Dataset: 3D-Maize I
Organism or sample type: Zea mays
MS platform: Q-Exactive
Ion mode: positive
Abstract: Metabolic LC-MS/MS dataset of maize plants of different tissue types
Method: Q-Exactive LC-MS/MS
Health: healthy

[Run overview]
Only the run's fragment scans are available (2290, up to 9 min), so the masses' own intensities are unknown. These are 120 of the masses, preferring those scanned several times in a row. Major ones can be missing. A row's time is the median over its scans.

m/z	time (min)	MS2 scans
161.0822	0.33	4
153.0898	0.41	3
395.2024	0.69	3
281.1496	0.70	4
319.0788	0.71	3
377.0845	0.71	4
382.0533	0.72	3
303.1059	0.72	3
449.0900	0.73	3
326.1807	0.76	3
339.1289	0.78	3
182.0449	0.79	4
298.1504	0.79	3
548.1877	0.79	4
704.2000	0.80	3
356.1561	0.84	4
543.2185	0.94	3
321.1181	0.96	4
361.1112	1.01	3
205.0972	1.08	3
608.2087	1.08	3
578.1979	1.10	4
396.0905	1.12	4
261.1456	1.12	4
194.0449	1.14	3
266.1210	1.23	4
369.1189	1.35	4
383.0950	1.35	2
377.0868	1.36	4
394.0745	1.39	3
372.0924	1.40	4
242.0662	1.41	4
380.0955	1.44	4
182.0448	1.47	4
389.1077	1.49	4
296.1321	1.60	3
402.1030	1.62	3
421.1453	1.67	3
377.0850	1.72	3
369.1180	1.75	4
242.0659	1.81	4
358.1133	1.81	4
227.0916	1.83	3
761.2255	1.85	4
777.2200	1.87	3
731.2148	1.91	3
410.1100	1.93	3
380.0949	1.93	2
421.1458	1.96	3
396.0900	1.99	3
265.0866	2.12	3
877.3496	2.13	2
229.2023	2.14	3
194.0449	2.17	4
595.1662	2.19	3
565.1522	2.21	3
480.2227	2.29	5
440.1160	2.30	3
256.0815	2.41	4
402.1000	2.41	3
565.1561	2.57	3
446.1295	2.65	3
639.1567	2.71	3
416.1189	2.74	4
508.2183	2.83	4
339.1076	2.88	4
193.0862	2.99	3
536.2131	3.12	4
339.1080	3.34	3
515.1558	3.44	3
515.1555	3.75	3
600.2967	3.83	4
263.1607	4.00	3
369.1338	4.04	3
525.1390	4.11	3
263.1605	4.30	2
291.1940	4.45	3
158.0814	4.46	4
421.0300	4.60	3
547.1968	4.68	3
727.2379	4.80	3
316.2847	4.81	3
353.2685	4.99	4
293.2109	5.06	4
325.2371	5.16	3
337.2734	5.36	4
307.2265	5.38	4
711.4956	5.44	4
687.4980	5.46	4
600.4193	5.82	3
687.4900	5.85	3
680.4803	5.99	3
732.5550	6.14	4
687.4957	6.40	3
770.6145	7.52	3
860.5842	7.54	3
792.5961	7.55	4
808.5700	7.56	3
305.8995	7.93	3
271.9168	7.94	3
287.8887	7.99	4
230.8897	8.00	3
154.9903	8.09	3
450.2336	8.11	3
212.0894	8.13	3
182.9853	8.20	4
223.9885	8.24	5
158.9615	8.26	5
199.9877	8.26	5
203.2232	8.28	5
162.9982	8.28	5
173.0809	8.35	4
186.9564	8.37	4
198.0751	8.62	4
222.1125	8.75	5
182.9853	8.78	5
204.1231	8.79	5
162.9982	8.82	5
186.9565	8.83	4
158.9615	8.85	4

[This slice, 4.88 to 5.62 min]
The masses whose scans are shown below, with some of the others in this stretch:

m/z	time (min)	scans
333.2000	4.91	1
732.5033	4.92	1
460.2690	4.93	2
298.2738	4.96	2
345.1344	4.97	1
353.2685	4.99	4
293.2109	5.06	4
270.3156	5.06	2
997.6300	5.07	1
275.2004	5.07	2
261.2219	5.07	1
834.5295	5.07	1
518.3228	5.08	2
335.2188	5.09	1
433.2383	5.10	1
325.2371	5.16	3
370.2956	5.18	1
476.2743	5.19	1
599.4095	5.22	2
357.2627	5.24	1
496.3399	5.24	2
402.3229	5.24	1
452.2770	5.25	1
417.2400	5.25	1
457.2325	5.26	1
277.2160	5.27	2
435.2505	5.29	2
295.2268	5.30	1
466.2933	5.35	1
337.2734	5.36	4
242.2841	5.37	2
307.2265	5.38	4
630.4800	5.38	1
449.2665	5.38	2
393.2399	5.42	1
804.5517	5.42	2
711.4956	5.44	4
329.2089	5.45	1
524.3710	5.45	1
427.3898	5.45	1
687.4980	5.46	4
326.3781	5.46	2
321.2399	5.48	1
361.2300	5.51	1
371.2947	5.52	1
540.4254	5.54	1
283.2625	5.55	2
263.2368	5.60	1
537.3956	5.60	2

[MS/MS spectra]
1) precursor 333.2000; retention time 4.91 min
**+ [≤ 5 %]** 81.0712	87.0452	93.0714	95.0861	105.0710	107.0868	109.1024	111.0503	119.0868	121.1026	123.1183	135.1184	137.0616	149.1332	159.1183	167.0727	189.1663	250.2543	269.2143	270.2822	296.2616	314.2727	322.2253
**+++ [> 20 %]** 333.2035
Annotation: Low-mass fragments fit 149.1332 C11H17+, 95.0861 C7H11+.

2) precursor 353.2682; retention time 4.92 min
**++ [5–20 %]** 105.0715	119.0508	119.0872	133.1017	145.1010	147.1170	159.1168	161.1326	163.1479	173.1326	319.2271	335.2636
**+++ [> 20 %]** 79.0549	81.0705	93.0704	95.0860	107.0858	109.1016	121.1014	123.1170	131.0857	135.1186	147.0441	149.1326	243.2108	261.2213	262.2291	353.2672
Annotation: Likely formula C21H36O4 ([M+H]+, ion C21H37O4+).
Fragment ions: 79.0549: C6H7+; 81.0705: C6H9+; 93.0704: C7H9+; 95.0860: C7H11+; 107.0858: C8H11+; 109.1016: C8H13+; 121.1014: C9H13+; 123.1170: C9H15+; 131.0857: C10H11+; 133.1017: C10H13+; 145.1010: C11H13+; 147.0441: C9H7O2+; 147.1170: C11H15+; 149.1326: C11H17+; 159.1168: C12H15+; 161.1326: C12H17+; 163.1479: C12H19+; 173.1326: C13H17+; 243.2108: C18H27+; 261.2213: C18H29O+ (C3H8O3 lost); 262.2291: C18H30O+•; 319.2271: C20H31O3+; 353.2672: C21H37O4+ precursor

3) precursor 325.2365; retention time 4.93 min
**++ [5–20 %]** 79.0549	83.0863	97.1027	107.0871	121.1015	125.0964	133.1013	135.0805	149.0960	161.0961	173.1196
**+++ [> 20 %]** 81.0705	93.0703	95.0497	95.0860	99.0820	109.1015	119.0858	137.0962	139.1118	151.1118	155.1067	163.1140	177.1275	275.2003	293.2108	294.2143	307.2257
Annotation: Tentatively the lipid FA 18:3;O2 methyl ester (C19H32O4, [M+H]+).
Fragment ions: 79.0549: C6H7+; 81.0705: C6H9+; 83.0863: C6H11+; 93.0703: C7H9+; 95.0497: C6H7O+; 95.0860: C7H11+; 109.1015: C8H13+; 119.0858: C9H11+; 121.1015: C9H13+; 125.0964: C8H13O+; 133.1013: C10H13+; 135.0805: C9H11O+; 137.0962: C9H13O+; 139.1118: C9H15O+; 149.0960: C10H13O+; 151.1118: C10H15O+; 155.1067: C9H15O2+; 161.0961: C11H13O+; 177.1275: C12H17O+; 275.2003: C18H27O2+; 293.2108: C18H29O3+ (CH4O lost)

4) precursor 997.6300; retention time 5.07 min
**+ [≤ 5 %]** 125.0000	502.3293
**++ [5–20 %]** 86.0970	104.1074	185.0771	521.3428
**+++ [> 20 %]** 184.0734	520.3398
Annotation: Low-mass fragments fit 104.1074 C5H14NO+, 86.0970 C5H12N+.

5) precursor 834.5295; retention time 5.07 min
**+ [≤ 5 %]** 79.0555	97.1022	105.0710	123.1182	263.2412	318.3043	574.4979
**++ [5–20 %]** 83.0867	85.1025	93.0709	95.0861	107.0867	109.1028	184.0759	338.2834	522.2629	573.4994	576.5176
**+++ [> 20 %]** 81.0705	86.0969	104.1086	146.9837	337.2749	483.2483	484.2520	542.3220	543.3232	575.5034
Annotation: Low-mass fragments fit 95.0861 C7H11+, 86.0969 C5H12N+, 81.0705 C6H9+.

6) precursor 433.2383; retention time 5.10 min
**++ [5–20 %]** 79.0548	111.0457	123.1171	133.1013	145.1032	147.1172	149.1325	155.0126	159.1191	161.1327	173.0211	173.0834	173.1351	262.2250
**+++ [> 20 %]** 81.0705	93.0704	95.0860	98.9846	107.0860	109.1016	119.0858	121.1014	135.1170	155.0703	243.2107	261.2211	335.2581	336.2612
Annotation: Low-mass fragments fit 161.1327 C12H17+, 149.1325 C11H17+, 147.1172 C11H15+, 135.1170 C10H15+, 133.1013 C10H13+, 123.1171 C9H15+, 121.1014 C9H13+, 119.0858 C9H11+, 109.1016 C8H13+, 107.0860 C8H11+, 95.0860 C7H11+, 93.0704 C7H9+, 81.0705 C6H9+, 79.0548 C6H7+.

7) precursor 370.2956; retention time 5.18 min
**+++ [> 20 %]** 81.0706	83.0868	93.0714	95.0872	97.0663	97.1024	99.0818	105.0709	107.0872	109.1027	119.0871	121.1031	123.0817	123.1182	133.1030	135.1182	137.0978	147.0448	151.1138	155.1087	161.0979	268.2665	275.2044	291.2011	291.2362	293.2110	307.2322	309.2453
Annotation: Ion formula C21H40NO4+; adduct and structure open. Some main peaks are unassigned, so the spectrum may be mixed.

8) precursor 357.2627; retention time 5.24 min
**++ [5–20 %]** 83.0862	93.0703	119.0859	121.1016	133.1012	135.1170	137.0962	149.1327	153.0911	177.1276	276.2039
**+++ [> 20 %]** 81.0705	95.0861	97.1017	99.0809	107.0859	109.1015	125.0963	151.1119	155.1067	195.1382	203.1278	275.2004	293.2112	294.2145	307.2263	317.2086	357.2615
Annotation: Ranked ion formulas (unconfirmed): C20H37O5+ 0.37. Low-mass fragments fit 155.1067 C9H15O2+, 151.1119 C10H15O+, 149.1327 C11H17+, 137.0962 C9H13O+, 135.1170 C10H15+, 133.1012 C10H13+, 125.0963 C8H13O+, 121.1016 C9H13+, 119.0859 C9H11+, 109.1015 C8H13+, 107.0859 C8H11+, 99.0809 C6H11O+, 97.1017 C7H13+, 95.0861 C7H11+, 93.0703 C7H9+, 83.0862 C6H11+, 81.0705 C6H9+.

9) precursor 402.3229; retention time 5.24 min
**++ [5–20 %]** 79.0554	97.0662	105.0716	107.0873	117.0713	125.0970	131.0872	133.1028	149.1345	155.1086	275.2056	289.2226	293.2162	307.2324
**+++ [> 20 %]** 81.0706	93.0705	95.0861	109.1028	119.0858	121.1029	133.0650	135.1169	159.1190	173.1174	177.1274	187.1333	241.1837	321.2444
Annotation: Ranked ion formulas (unconfirmed): C22H44NO5+ 0.28. Low-mass fragments fit 135.1169 C10H15+, 125.0970 C8H13O+, 119.0858 C9H11+, 95.0861 C7H11+, 93.0705 C7H9+, 81.0706 C6H9+.

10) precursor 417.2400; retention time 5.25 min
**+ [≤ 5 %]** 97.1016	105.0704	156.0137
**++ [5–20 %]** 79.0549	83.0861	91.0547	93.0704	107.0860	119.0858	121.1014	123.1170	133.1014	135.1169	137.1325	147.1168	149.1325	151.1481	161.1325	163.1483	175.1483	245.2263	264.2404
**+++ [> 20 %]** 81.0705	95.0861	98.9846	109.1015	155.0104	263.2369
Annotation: Ion formula probably C21H38O6P+.
Possible structures for C21H37O6P [M+H]+ (probability): CPA(18:2(9Z,12Z)/0:0), CCCCCC=CCC=CCCCCCCCC(=O)OCC1COP(=O)(O)O1: 0.43; other: 0.57
Fragment ions: 79.0549: C6H7+; 81.0705: C6H9+; 83.0861: C6H11+; 91.0547: C7H7+; 93.0704: C7H9+; 95.0861: C7H11+; 97.1016: C7H13+; 98.9846: H4O4P+; 105.0704: C8H9+; 107.0860: C8H11+; 109.1015: C8H13+; 119.0858: C9H11+; 121.1014: C9H13+; 123.1170: C9H15+; 133.1014: C10H13+; 135.1169: C10H15+; 137.1325: C10H17+; 147.1168: C11H15+; 149.1325: C11H17+; 151.1481: C11H19+; 155.0104: C3H8O5P+; 161.1325: C12H17+; 163.1483: C12H19+; 175.1483: C13H19+; 245.2263: C18H29+; 263.2369: C18H31O+

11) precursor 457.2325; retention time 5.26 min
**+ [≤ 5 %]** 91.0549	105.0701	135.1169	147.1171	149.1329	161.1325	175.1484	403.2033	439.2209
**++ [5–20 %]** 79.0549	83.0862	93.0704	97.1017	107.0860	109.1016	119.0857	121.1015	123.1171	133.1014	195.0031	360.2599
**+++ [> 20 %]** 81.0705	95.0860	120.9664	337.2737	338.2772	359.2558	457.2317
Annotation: Ion formula C21H39NaO7P+; adduct and structure open.

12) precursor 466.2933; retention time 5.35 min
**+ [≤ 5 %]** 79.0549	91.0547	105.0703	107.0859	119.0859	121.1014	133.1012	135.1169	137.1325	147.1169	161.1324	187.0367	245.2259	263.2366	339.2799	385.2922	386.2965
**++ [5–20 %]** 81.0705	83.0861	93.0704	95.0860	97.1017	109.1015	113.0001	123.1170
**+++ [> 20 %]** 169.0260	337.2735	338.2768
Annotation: [M+NH4]+ of C22H41O7P; a weak lead is CCCCCC=CCC=CCCCCCCCC(=O)OCC(O)COP(=O)(O)OC or something close to it. Class: Glycerophospholipids.
Fragment ions: 81.0705: C6H9+; 83.0861: C6H11+; 93.0704: C7H9+; 95.0860: C7H11+; 97.1017: C7H13+; 107.0859: C8H11+; 109.1015: C8H13+; 113.0001: CH6O4P+; 121.1014: C9H13+; 123.1170: C9H15+; 169.0260: C4H10O5P+; 263.2366: C18H31O+; 337.2735: C21H37O3+

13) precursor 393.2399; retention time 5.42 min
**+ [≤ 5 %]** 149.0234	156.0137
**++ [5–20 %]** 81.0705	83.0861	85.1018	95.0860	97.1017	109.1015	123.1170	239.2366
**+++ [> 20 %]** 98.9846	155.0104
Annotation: Ion formula C19H38O6P+; adduct and structure open. Class: Glycerophospholipids.
Fragment ions: 81.0705: C6H9+; 83.0861: C6H11+; 85.1018: C6H13+; 95.0860: C7H11+; 97.1017: C7H13+; 98.9846: H4O4P+; 109.1015: C8H13+; 123.1170: C9H15+; 155.0104: C3H8O5P+; 239.2366: C16H31O+

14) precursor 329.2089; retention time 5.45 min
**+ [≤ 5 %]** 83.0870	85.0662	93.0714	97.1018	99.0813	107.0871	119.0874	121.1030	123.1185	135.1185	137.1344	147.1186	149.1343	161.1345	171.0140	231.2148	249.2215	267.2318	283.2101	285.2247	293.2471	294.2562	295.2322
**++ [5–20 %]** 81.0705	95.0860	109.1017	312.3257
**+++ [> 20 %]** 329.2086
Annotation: Ion formula C19H30NaO3+; adduct and structure open. This ion alone may not settle the call.

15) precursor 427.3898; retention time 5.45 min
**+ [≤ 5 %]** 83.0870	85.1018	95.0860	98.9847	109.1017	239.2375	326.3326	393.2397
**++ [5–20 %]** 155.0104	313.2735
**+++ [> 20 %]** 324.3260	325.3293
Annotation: [M+H]+ of C25H50N2O3; a weak lead is carboxymethyl-dimethyl-[3-(octadecanoylamino)propyl]azanium, CCCCCCCCCCCCCCCCCC(=O)NCCC[N+](C)(C)CC(=O)[O-] or something close to it.
Fragment ions: 95.0860: C7H11+; 313.2735: C19H37O3+; 324.3260: C21H42NO+

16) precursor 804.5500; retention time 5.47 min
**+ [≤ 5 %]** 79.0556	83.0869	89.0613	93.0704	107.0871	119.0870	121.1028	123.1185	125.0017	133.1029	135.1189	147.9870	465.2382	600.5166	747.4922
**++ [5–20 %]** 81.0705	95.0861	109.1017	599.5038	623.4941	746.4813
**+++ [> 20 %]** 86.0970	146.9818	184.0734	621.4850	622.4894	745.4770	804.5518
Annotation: Ion formula probably C44H80NNaO8P+. Class: Glycerophospholipids.
Fragment ions: 81.0705: C6H9+; 86.0970: C5H12N+; 95.0861: C7H11+; 109.1017: C8H13+; 146.9818: C2H5NaO4P+; 465.2382: C23H39NaO6P+; 745.4770: C41H71NaO8P+ (C3H9N lost); 804.5518: C44H80NNaO8P+ precursor

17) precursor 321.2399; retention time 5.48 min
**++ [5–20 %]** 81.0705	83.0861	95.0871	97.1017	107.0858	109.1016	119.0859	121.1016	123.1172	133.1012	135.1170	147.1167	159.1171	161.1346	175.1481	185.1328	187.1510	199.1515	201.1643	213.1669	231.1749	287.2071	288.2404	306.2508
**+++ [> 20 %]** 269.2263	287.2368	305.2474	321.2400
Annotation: Ion formula probably C18H34NaO3+.

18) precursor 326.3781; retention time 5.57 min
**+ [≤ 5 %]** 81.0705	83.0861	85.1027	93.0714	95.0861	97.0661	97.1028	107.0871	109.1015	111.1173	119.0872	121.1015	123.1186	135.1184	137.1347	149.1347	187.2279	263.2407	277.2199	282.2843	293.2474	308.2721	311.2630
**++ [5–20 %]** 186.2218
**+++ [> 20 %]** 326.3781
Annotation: Ion formula C22H48N+; adduct and structure open.

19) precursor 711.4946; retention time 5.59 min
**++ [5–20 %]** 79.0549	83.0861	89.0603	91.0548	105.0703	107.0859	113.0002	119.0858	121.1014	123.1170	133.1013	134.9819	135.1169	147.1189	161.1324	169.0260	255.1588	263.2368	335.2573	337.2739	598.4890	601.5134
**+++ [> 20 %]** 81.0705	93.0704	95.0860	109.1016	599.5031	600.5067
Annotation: Likely formula C40H71O8P ([M+H]+, ion C40H72O8P+). Class: Glycerophospholipids.
Fragment ions: 79.0549: C6H7+; 81.0705: C6H9+; 83.0861: C6H11+; 91.0548: C7H7+; 93.0704: C7H9+; 95.0860: C7H11+; 105.0703: C8H9+; 107.0859: C8H11+; 109.1016: C8H13+; 113.0002: CH6O4P+; 119.0858: C9H11+; 121.1014: C9H13+; 123.1170: C9H15+; 133.1013: C10H13+; 135.1169: C10H15+; 161.1324: C12H17+; 169.0260: C4H10O5P+; 255.1588: C14H23O4+; 263.2368: C18H31O+; 337.2739: C21H37O3+; 599.5031: C39H67O4+

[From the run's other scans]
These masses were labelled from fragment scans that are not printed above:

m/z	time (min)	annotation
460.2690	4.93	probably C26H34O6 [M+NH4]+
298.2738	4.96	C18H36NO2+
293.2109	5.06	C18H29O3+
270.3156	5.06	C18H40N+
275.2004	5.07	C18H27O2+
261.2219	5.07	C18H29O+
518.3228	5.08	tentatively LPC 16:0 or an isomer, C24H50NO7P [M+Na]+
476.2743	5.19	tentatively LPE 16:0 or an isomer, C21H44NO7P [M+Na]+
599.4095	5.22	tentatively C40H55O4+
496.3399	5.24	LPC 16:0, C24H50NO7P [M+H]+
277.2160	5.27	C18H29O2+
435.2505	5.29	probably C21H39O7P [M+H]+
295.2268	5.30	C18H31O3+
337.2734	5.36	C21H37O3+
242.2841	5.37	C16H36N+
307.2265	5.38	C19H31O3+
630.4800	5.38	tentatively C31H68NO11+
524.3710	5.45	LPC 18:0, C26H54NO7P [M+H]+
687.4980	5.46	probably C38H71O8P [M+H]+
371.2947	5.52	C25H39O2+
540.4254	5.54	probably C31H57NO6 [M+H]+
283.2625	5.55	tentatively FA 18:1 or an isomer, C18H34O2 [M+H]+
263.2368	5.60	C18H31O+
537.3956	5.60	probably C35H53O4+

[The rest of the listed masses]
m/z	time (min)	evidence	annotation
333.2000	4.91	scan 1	no label
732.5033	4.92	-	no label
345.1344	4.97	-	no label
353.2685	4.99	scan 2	probably C21H36O4 [M+H]+
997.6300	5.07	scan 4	no label
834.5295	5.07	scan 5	no label
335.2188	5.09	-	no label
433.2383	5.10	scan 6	no label
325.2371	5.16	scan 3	tentatively FA 18:3;O2 methyl ester, C19H32O4 [M+H]+
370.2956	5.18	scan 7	probably C21H40NO4+ (the spectrum may be mixed)
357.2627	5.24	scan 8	no label
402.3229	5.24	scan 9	no label
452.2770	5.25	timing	probably [M+NH4]+ of the molecule that gives 435.2505 (C21H39O7P)
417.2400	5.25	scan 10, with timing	probably [M+H-H2O]+ of the molecule that gives 435.2505 (C21H39O7P)
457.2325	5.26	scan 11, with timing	probably [M+Na]+ of the molecule that gives 435.2505 (C21H39O7P)
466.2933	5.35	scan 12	tentatively CCCCCC=CCC=CCCCCCCCC(=O)OCC(O)COP(=O)(O)OC or an isomer, C22H41O7P [M+NH4]+
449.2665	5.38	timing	probably [M+H]+ of the molecule that gives 466.2933 (tentatively CCCCCC=CCC=CCCCCCCCC(=O)OCC(O)COP(=O)(O)OC or an isomer)
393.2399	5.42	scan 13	C19H38O6P+
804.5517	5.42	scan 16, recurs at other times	tentatively C44H80NNaO8P+ (perhaps background, or a peak's tail)
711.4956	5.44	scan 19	probably C40H71O8P [M+H]+
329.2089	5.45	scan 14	probably C19H30NaO3+
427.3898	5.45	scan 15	tentatively carboxymethyl-dimethyl-[3-(octadecanoylamino)propyl]azanium or an isomer, C25H50N2O3 [M+H]+, usually a lab contaminant
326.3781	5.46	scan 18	probably C22H48N+
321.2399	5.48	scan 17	tentatively C18H34NaO3+
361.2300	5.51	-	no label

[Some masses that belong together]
- At 5.29 min, 4 masses probably come from one molecule, C21H39O7P: 435.2505 [M+H]+, 457.2325 [M+Na]+, 452.2770 [M+NH4]+ and 417.2400 [M+H-H2O]+.
- At 5.35 min, 2 masses probably come from one molecule, tentatively CCCCCC=CCC=CCCCCCCCC(=O)OCC(O)COP(=O)(O)OC or an isomer (C22H41O7P): 466.2933 [M+NH4]+ and 449.2665 [M+H]+.